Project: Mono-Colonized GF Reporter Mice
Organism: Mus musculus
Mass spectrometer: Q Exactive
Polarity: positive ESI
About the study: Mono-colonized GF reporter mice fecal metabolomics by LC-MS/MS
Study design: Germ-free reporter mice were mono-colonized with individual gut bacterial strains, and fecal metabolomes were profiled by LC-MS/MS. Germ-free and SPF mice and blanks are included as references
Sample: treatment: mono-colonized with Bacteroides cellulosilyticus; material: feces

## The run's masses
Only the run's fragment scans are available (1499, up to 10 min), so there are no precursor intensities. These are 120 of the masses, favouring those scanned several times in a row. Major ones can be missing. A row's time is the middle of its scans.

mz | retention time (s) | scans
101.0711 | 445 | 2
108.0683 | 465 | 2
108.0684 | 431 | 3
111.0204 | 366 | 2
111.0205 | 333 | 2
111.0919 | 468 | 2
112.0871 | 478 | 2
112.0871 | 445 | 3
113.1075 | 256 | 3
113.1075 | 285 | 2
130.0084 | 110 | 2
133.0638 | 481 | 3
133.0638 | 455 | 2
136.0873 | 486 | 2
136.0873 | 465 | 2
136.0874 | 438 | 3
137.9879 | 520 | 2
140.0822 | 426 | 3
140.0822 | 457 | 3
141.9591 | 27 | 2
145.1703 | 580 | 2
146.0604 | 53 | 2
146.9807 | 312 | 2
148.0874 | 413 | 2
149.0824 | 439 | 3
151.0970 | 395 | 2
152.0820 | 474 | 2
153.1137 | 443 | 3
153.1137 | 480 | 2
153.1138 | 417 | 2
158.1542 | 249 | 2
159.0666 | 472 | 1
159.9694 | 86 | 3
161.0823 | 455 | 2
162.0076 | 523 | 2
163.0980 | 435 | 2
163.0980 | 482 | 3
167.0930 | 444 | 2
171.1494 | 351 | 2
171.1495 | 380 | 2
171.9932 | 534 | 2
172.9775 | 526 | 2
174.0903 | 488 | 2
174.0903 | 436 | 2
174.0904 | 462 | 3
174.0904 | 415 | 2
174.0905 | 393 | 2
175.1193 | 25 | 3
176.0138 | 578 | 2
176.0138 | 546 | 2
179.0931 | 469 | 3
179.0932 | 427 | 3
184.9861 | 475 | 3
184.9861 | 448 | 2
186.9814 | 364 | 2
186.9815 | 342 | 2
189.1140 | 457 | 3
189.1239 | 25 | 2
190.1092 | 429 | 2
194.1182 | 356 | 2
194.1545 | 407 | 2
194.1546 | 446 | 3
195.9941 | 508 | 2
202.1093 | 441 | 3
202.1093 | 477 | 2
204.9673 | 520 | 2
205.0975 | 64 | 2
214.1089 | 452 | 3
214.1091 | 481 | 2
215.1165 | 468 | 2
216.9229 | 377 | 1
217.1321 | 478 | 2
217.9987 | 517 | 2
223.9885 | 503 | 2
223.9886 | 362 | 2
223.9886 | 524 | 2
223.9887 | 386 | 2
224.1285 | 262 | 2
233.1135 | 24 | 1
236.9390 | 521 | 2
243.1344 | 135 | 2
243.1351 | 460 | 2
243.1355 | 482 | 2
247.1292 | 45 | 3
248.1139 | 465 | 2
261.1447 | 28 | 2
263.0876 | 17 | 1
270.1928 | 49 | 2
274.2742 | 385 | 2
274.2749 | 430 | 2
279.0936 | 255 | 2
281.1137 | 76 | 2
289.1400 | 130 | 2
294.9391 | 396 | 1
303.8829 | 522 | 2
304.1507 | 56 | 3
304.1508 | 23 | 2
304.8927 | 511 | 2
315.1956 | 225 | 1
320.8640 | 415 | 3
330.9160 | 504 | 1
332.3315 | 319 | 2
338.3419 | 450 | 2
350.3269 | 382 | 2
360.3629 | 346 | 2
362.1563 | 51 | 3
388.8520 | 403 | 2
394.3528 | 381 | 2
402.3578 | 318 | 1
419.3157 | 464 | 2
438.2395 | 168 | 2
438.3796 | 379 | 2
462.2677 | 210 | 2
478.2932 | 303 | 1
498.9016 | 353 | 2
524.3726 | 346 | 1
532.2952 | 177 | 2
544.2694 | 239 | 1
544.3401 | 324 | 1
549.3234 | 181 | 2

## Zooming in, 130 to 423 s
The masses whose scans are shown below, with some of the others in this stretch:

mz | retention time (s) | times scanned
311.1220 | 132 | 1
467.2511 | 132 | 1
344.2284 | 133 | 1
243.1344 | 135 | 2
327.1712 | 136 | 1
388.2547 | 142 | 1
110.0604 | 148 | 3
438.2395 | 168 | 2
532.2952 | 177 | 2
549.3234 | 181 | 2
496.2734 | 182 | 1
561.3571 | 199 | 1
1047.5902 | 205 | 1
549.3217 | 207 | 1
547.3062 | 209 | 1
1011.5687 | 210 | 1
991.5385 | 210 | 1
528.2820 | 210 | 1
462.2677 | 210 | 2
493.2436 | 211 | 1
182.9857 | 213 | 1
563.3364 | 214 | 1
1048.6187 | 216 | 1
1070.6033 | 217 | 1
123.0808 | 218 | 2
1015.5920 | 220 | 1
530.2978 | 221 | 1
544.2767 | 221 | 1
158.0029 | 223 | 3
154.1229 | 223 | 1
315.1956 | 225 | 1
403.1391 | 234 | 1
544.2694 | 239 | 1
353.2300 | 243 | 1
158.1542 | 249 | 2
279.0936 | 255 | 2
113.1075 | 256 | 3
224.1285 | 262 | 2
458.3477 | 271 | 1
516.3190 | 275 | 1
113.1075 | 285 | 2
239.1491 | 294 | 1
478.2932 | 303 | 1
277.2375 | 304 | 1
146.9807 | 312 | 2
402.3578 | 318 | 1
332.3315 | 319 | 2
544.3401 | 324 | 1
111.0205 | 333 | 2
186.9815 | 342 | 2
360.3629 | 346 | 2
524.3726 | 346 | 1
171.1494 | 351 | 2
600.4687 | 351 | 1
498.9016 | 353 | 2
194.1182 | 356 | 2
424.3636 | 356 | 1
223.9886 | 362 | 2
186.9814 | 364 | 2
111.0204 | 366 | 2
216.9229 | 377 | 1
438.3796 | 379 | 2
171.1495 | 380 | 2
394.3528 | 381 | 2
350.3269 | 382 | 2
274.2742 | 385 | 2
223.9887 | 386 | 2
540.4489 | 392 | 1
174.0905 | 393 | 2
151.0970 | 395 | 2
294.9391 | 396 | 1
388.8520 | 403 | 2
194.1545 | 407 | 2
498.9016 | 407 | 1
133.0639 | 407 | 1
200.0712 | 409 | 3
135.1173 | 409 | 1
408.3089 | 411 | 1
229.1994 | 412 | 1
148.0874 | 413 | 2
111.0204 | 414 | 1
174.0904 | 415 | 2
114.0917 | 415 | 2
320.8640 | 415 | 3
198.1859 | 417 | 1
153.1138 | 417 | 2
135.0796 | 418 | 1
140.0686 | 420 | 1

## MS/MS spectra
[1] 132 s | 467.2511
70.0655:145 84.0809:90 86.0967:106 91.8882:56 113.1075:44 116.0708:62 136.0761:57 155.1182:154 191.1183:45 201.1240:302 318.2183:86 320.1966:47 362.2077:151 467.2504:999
Tentative composition C22H35N4O7+. This scan alone may not settle the call. (p = 0.72).
Assigned peaks: 70.0655 C4H8N+ | 84.0809 C5H10N+ | 86.0967 C5H12N+ | 113.1075 C6H13N2+ | 116.0708 C5H10NO2+ | 136.0761 C8H10NO+ | 155.1182 C8H15N2O+ | 191.1183 C11H15N2O+ | 201.1240 C9H17N2O3+ | 318.2183 C18H28N3O2+ | 320.1966 C17H26N3O3+ | 362.2077 C19H28N3O4+ | 467.2504 precursor

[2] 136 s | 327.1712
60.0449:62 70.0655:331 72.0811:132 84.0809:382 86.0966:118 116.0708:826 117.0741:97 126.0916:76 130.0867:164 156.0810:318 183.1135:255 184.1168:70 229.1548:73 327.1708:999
Ranked ion formulas (unconfirmed): C19H23N2O3+, score 0.59. Top candidate: [M+H]+ of C19H22N2O3. If C19H23N2O3+: fragment formulas: 183.1135 C9H15N2O2+, 156.0810 C11H10N+, 130.0867 C6H12NO2+, 126.0916 C7H12NO+, 116.0708 C5H10NO2+, 86.0966 C5H12N+, 84.0809 C5H10N+, 72.0811 C4H10N+, 70.0655 C4H8N+, 60.0449 C2H6NO+. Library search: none.

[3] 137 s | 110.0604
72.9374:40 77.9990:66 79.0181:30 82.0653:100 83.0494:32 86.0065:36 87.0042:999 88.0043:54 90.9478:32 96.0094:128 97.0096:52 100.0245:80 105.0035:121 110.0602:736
The ion is C6H8NO+. This scan alone may not settle the call. Some main peaks are unassigned, so the spectrum may be mixed.

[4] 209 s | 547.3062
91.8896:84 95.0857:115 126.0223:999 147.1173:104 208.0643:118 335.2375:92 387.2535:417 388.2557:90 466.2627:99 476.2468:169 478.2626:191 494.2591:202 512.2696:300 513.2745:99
C26H47N2O8S+; most likely C26H43NO8S as [M+NH4]+. No structure assigned. This scan alone may not settle the call. (p = 0.77).
Assigned peaks: 95.0857 C7H11+ | 126.0223 C2H8NO3S+ | 147.1173 C11H15+ | 208.0643 C7H14NO4S+ | 387.2535 C24H35O4+ | 466.2627 C25H40NO5S+ | 476.2468 C26H38NO5S+ | 494.2591 C26H40NO6S+ | 512.2696 C26H42NO7S+

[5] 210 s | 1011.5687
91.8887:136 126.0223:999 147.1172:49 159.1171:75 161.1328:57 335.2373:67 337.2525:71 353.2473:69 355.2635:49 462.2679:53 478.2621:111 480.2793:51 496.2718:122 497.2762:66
By mass alone: 161.1328 C12H17+, 159.1171 C12H15+. Formula: undetermined. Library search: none.

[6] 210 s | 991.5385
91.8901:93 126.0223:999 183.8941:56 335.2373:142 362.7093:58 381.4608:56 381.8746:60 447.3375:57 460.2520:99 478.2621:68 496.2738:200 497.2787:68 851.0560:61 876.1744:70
Tentative composition C52H83N2O12S2+. (p = 0.89). Likely class: Steroids and steroid derivatives. Another ion of the same compound would help confirm this.
Assigned peaks: 126.0223 C2H8NO3S+ | 447.3375 C30H43N2O+ | 460.2520 C26H38NO4S+ | 496.2738 C26H42NO6S+

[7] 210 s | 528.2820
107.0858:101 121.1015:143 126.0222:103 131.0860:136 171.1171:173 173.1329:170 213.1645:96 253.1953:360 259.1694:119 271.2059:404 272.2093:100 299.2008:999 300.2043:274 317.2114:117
Tentative composition C26H42NO10+. (p = 0.56).
Assigned peaks: 107.0858 C8H11+ | 121.1015 C9H13+ | 131.0860 C10H11+ | 171.1171 C13H15+ | 173.1329 C13H17+ | 213.1645 C16H21+ | 253.1953 C19H25+ | 259.1694 C17H23O2+ | 271.2059 C19H27O+ | 299.2008 C20H27O2+ | 317.2114 C20H29O3+

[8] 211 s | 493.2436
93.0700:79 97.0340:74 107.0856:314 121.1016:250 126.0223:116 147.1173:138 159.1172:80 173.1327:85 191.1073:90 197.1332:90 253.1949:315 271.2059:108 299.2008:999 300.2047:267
Tentative composition C26H37O9+. (p = 0.70).
Candidates for C26H36O9 [M+H]+, with the chance of each: 1-O-all-trans-4-hydroxyretinoyl-beta-glucuronic acid, CC(C=CC1=C(C)CC(O)CC1(C)C)=CC=CC(C)=CC(=O)OC1OC(C(=O)O)C(O)C(O)C1O 0.07 | 4-Hydroxyretinoic acid glucuronide, CC(C=CC1=C(C)C(OC2OC(C(=O)O)C(O)C(O)C2O)CCC1(C)C)=CC=CC(C)=CC(=O)O 0.05 | none of these 0.88
Assigned peaks: 93.0700 C7H9+ | 107.0856 C8H11+ | 121.1016 C9H13+ | 147.1173 C11H15+ | 159.1172 C12H15+ | 173.1327 C13H17+ | 191.1073 C12H15O2+ | 197.1332 C15H17+ | 253.1949 C19H25+ | 271.2059 C19H27O+ | 299.2008 C20H27O2+

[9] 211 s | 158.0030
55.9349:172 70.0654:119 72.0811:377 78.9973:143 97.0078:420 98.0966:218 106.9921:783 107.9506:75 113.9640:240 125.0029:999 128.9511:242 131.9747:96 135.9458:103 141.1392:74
Formula: undetermined. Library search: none.

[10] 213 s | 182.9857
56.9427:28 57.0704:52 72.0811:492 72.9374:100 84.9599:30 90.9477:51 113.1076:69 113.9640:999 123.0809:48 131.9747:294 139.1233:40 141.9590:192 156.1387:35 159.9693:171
Likely iron adduct ion: FeC5H7N2O2+. (p = 0.82)

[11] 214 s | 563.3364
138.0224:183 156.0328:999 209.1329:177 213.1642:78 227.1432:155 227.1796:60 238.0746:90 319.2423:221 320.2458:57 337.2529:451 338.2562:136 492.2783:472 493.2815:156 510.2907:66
[M+NH4]+ of C27H47NO8S, probably CC(CCC(=O)NC(CO)CS(=O)(=O)O)C1CCC2C3C(O)CC4CC(O)CCC4(C)C3CC(O)C12C. (p = 0.70). Likely class: Steroids and steroid derivatives.
Candidates for C27H47NO8S [M+NH4]+, with the chance of each: CC(CCC(=O)NC(CO)CS(=O)(=O)O)C1CCC2C3C(O)CC4CC(O)CCC4(C)C3CC(O)C12C 0.70 | none of these 0.30
Assigned peaks: 138.0224 C3H8NO3S+ | 156.0328 C3H10NO4S+ | 213.1642 C16H21+ | 227.1432 C16H19O+ | 227.1796 C17H23+ | 238.0746 C8H16NO5S+ | 492.2783 C27H42NO5S+ | 510.2907 C27H44NO6S+

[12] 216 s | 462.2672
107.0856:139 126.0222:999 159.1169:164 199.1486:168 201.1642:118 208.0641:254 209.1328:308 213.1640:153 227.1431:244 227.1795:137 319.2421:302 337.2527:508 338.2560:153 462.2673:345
Tentative composition C26H40NO4S+. Possibly formed in the source. (p = 0.64).
Assigned peaks: 107.0856 C8H11+ | 126.0222 C2H8NO3S+ | 159.1169 C12H15+ | 199.1486 C15H19+ | 201.1642 C15H21+ | 208.0641 C7H14NO4S+ | 209.1328 C16H17+ | 213.1640 C16H21+ | 227.1431 C16H19O+ | 227.1795 C17H23+ | 319.2421 C24H31+ | 337.2527 C24H33O+ | 462.2673 precursor

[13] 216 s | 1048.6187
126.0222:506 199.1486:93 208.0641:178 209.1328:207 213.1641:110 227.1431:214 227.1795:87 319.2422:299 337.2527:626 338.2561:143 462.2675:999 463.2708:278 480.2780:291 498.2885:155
Likely Taurocholic acid, CC(CCC(=O)NCCS(=O)(=O)O)C1CCC2C3C(O)CC4CC(O)CCC4(C)C3CC(O)C12C or a close isomer (C26H45NO7S, [2M+NH4]+). (p = 0.75). Likely class: Steroids and steroid derivatives. Another ion of the same compound would help confirm this.
Assigned peaks: 126.0222 C2H8NO3S+ | 199.1486 C15H19+ | 208.0641 C7H14NO4S+ | 213.1641 C16H21+ | 227.1431 C16H19O+ | 227.1795 C17H23+

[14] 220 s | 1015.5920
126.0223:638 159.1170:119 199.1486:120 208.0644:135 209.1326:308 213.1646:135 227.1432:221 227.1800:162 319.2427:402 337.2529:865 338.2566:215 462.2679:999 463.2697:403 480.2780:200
By mass alone: 159.1170 C12H15+. Formula: undetermined. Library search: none.

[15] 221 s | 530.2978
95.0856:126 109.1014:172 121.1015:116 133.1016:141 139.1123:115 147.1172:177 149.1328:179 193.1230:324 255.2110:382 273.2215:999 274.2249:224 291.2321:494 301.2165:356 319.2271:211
By mass alone: 149.1328 C11H17+, 147.1172 C11H15+, 139.1123 C9H15O+, 133.1016 C10H13+, 121.1015 C9H13+, 109.1014 C8H13+, 95.0856 C7H11+. Ranked ion formulas (unconfirmed): C26H44NO10+, score 0.41. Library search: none.

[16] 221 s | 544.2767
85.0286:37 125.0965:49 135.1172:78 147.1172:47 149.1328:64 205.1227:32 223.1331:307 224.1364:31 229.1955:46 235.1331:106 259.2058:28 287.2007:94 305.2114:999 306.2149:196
Tentative composition C26H42NO11+. (p = 0.69).
Assigned peaks: 125.0965 C8H13O+ | 135.1172 C10H15+ | 147.1172 C11H15+ | 149.1328 C11H17+ | 223.1331 C13H19O3+ | 229.1955 C17H25+ | 235.1331 C14H19O3+ | 287.2007 C19H27O2+ | 305.2114 C19H29O3+

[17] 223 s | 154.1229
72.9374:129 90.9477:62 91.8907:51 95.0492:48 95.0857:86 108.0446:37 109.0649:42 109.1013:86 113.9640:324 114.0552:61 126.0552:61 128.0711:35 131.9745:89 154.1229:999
Tentative composition C9H16NO+.

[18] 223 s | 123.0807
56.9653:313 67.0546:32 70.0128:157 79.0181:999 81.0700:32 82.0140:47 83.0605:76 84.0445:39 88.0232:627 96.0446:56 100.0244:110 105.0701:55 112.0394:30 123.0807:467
C8H11O+; most likely C8H10O as [M+H]+. No structure assigned.

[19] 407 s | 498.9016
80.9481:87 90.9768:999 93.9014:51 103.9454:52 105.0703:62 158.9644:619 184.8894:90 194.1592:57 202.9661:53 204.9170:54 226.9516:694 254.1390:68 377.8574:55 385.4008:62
Likely salt cluster ion. (p = 0.96)

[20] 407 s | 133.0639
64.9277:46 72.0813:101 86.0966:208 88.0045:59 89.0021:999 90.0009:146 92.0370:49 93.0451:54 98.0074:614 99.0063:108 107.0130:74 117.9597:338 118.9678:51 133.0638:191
By mass alone: 93.0451 C5H5N2+, 86.0966 C5H12N+, 72.0813 C4H10N+. Formula: undetermined. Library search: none.

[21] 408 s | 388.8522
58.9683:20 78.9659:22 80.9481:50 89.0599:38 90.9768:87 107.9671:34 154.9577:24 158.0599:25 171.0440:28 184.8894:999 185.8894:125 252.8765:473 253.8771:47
Likely inorganic or metal-containing ion. (p = 0.80)

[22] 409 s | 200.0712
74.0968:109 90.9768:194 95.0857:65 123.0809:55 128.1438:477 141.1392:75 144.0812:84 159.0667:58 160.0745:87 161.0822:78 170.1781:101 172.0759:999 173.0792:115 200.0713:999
Tentative composition C12H10NO2+. The call may need more than this one scan. (p = 0.60).
Assigned peaks: 144.0812 C10H10N+ | 172.0759 C11H10NO+ | 200.0713 precursor

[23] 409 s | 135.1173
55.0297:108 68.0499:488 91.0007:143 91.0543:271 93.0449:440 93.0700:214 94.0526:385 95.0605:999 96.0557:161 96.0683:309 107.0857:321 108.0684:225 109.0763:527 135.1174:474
Tentative composition C10H15+. The call may need more than this one scan. Some main peaks are unassigned, so the spectrum may be mixed.

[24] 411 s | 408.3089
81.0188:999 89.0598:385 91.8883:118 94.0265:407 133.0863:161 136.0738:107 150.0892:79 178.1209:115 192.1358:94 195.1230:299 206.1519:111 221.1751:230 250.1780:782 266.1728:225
Tentative composition C22H43NNaO4+. (p = 0.59).
Assigned peaks: 94.0265 C3H5NNaO+ | 136.0738 C6H11NNaO+ | 150.0892 C7H13NNaO+ | 178.1209 C9H17NNaO+ | 192.1358 C10H19NNaO+ | 206.1519 C11H21NNaO+ | 221.1751 C11H25O4+ | 250.1780 C13H25NNaO2+ | 266.1728 C13H25NNaO3+

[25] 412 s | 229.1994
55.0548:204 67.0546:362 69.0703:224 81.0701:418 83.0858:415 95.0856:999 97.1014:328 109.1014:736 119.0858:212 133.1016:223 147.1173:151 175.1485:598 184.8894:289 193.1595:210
The ion is C13H26NO2+. The selected precursor is its M+1 isotope peak. (p = 0.98)

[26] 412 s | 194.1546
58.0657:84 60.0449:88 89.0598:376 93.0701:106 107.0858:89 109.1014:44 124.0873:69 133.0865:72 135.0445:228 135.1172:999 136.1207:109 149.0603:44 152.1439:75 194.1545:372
Tentative composition C12H20NO+. This scan alone may not settle the call. (p = 0.86).
Assigned peaks: 58.0657 C3H8N+ | 60.0449 C2H6NO+ | 93.0701 C7H9+ | 107.0858 C8H11+ | 109.1014 C8H13+ | 135.1172 C10H15+ | 152.1439 C10H18N+ | 194.1545 precursor

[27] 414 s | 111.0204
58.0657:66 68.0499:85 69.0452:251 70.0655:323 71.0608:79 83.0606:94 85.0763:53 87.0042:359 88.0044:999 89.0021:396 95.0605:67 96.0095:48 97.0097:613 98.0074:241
Formula: undetermined. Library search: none.

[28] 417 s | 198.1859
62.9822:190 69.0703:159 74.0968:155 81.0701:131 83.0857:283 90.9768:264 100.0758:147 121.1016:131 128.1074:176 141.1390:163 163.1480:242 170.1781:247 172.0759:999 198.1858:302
C12H24NO+; most likely C12H23NO as [M+H]+. No structure assigned. (p = 0.86).
Assigned peaks: 69.0703 C5H9+ | 74.0968 C4H12N+ | 81.0701 C6H9+ | 83.0857 C6H11+ | 100.0758 C5H10NO+ | 121.1016 C9H13+ | 128.1074 C7H14NO+ | 163.1480 C12H19+ | 198.1858 precursor

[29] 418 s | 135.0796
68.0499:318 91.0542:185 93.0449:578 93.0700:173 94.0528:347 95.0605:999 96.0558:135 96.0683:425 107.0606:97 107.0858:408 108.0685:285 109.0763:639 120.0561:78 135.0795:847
Precursor loses HCN to 108.0685, CO to 107.0858, C2H2O to 93.0700. By mass alone: 120.0561 C6H6N3+, 107.0858 C8H11+, 107.0606 C6H7N2+, 96.0558 C4H6N3+, 95.0605 C5H7N2+, 93.0700 C7H9+, 93.0449 C5H5N2+, 91.0542 C7H7+, 68.0499 C4H6N+. Formula: undetermined. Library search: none.

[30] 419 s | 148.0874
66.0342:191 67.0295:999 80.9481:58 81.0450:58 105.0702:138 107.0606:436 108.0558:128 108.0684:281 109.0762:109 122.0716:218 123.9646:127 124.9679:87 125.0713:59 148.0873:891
Tentative composition C8H10N3+. (p = 0.70).
Assigned peaks: 66.0342 C4H4N+ | 67.0295 C3H3N2+ | 81.0450 C4H5N2+ | 107.0606 C6H7N2+ | 108.0558 C5H6N3+ | 108.0684 C6H8N2+• | 109.0762 C6H9N2+ | 122.0716 C6H8N3+ | 148.0873 precursor

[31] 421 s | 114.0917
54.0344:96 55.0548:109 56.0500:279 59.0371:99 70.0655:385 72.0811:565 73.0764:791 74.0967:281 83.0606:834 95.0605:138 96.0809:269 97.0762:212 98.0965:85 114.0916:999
C6H12NO+; most likely C6H11NO as [M+H]+. No structure assigned. (p = 0.77).
Assigned peaks: 54.0344 C3H4N+ | 55.0548 C4H7+ | 56.0500 C3H6N+ | 70.0655 C4H8N+ | 72.0811 C4H10N+ | 96.0809 C6H10N+ | 114.0916 precursor

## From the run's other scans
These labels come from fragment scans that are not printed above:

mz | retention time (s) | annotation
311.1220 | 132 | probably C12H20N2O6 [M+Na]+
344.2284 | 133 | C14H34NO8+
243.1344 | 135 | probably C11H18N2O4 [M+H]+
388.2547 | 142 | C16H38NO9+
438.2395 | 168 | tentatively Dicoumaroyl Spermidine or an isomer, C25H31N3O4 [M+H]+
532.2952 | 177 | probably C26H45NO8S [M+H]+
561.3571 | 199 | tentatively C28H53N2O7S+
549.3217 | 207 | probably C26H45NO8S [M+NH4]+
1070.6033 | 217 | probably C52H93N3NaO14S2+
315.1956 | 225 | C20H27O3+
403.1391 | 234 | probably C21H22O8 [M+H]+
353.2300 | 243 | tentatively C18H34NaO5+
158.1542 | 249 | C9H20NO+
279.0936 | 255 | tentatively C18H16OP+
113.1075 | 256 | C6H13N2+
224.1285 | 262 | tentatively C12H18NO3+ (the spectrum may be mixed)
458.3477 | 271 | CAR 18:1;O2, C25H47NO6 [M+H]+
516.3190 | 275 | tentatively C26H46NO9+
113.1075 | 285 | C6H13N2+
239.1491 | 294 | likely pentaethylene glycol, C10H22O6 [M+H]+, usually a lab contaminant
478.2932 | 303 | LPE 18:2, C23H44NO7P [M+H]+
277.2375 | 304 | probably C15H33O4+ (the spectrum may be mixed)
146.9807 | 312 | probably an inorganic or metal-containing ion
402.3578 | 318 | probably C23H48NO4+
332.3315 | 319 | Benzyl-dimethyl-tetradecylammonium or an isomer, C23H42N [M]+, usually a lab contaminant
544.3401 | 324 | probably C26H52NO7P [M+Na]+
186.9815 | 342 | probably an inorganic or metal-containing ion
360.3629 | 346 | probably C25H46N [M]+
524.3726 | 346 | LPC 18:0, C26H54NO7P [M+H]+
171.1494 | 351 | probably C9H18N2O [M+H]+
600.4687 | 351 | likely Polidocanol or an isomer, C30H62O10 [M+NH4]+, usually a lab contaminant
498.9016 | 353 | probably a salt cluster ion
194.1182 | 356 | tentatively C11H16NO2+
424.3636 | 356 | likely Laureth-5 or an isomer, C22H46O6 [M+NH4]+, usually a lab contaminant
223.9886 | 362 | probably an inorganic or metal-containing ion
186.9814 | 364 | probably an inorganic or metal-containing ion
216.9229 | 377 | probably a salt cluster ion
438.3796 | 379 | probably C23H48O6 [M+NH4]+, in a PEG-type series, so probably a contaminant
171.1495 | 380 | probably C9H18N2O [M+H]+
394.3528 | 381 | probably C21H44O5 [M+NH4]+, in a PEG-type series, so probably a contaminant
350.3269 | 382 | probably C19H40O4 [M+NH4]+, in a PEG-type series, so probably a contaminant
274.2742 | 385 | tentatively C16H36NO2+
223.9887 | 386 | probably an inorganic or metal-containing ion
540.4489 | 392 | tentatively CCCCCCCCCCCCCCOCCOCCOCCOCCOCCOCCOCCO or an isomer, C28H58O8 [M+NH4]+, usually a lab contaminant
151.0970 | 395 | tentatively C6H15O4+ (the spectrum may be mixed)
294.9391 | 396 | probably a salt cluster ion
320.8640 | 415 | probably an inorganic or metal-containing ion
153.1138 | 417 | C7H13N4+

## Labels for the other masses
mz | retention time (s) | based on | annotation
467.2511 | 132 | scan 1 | tentatively C22H35N4O7+
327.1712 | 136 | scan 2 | unknown
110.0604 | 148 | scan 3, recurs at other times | probably C6H8NO+ (the spectrum may be mixed) (perhaps background, or a peak's tail)
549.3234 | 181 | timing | probably [M+NH4]+ of the molecule that gives 532.2952 (C26H45NO8S)
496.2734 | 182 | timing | probably [M+H-2H2O]+ of the molecule that gives 532.2952 (C26H45NO8S)
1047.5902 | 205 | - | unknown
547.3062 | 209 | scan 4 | probably C26H43NO8S [M+NH4]+
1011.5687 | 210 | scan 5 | unknown
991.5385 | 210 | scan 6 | tentatively C52H83N2O12S2+
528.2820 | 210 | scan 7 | tentatively C26H42NO10+
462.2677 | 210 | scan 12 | tentatively C26H40NO4S+
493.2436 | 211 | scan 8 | tentatively C26H37O9+
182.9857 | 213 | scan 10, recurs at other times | probably an iron adduct ion (perhaps background, or a peak's tail)
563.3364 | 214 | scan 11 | likely CC(CCC(=O)NC(CO)CS(=O)(=O)O)C1CCC2C3C(O)CC4CC(O)CCC4(C)C3CC(O)C12C, C27H47NO8S [M+NH4]+
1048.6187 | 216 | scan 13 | likely Taurocholic acid or an isomer, C26H45NO7S [2M+NH4]+
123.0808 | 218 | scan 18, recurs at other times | probably C8H10O [M+H]+ (perhaps background, or a peak's tail)
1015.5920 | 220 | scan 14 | unknown
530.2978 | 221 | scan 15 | unknown
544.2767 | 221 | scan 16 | tentatively C26H42NO11+
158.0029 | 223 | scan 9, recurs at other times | unknown (perhaps background, or a peak's tail)
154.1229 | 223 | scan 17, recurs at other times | tentatively C9H16NO+ (perhaps background, or a peak's tail)
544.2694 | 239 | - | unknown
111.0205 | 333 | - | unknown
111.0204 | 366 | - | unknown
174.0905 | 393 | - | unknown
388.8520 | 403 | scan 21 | probably an inorganic or metal-containing ion
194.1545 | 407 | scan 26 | tentatively C12H20NO+
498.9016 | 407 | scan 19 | probably a salt cluster ion
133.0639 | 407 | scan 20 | unknown
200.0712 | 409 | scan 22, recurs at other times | tentatively C12H10NO2+ (perhaps background, or a peak's tail)
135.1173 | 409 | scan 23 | tentatively C10H15+ (the spectrum may be mixed)
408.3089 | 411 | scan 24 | tentatively C22H43NNaO4+
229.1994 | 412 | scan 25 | perhaps an isotope peak of C13H26NO2+
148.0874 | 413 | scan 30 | tentatively C8H10N3+
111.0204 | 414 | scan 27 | unknown
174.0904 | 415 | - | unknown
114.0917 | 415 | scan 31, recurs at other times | probably C6H11NO [M+H]+ (perhaps background, or a peak's tail)
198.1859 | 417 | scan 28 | probably C12H23NO [M+H]+
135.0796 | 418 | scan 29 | unknown
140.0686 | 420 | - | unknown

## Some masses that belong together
- At 177 s, 3 masses probably come from one molecule, C26H45NO8S: 532.2952 [M+H]+, 549.3234 [M+NH4]+ and 496.2734 [M+H-2H2O]+.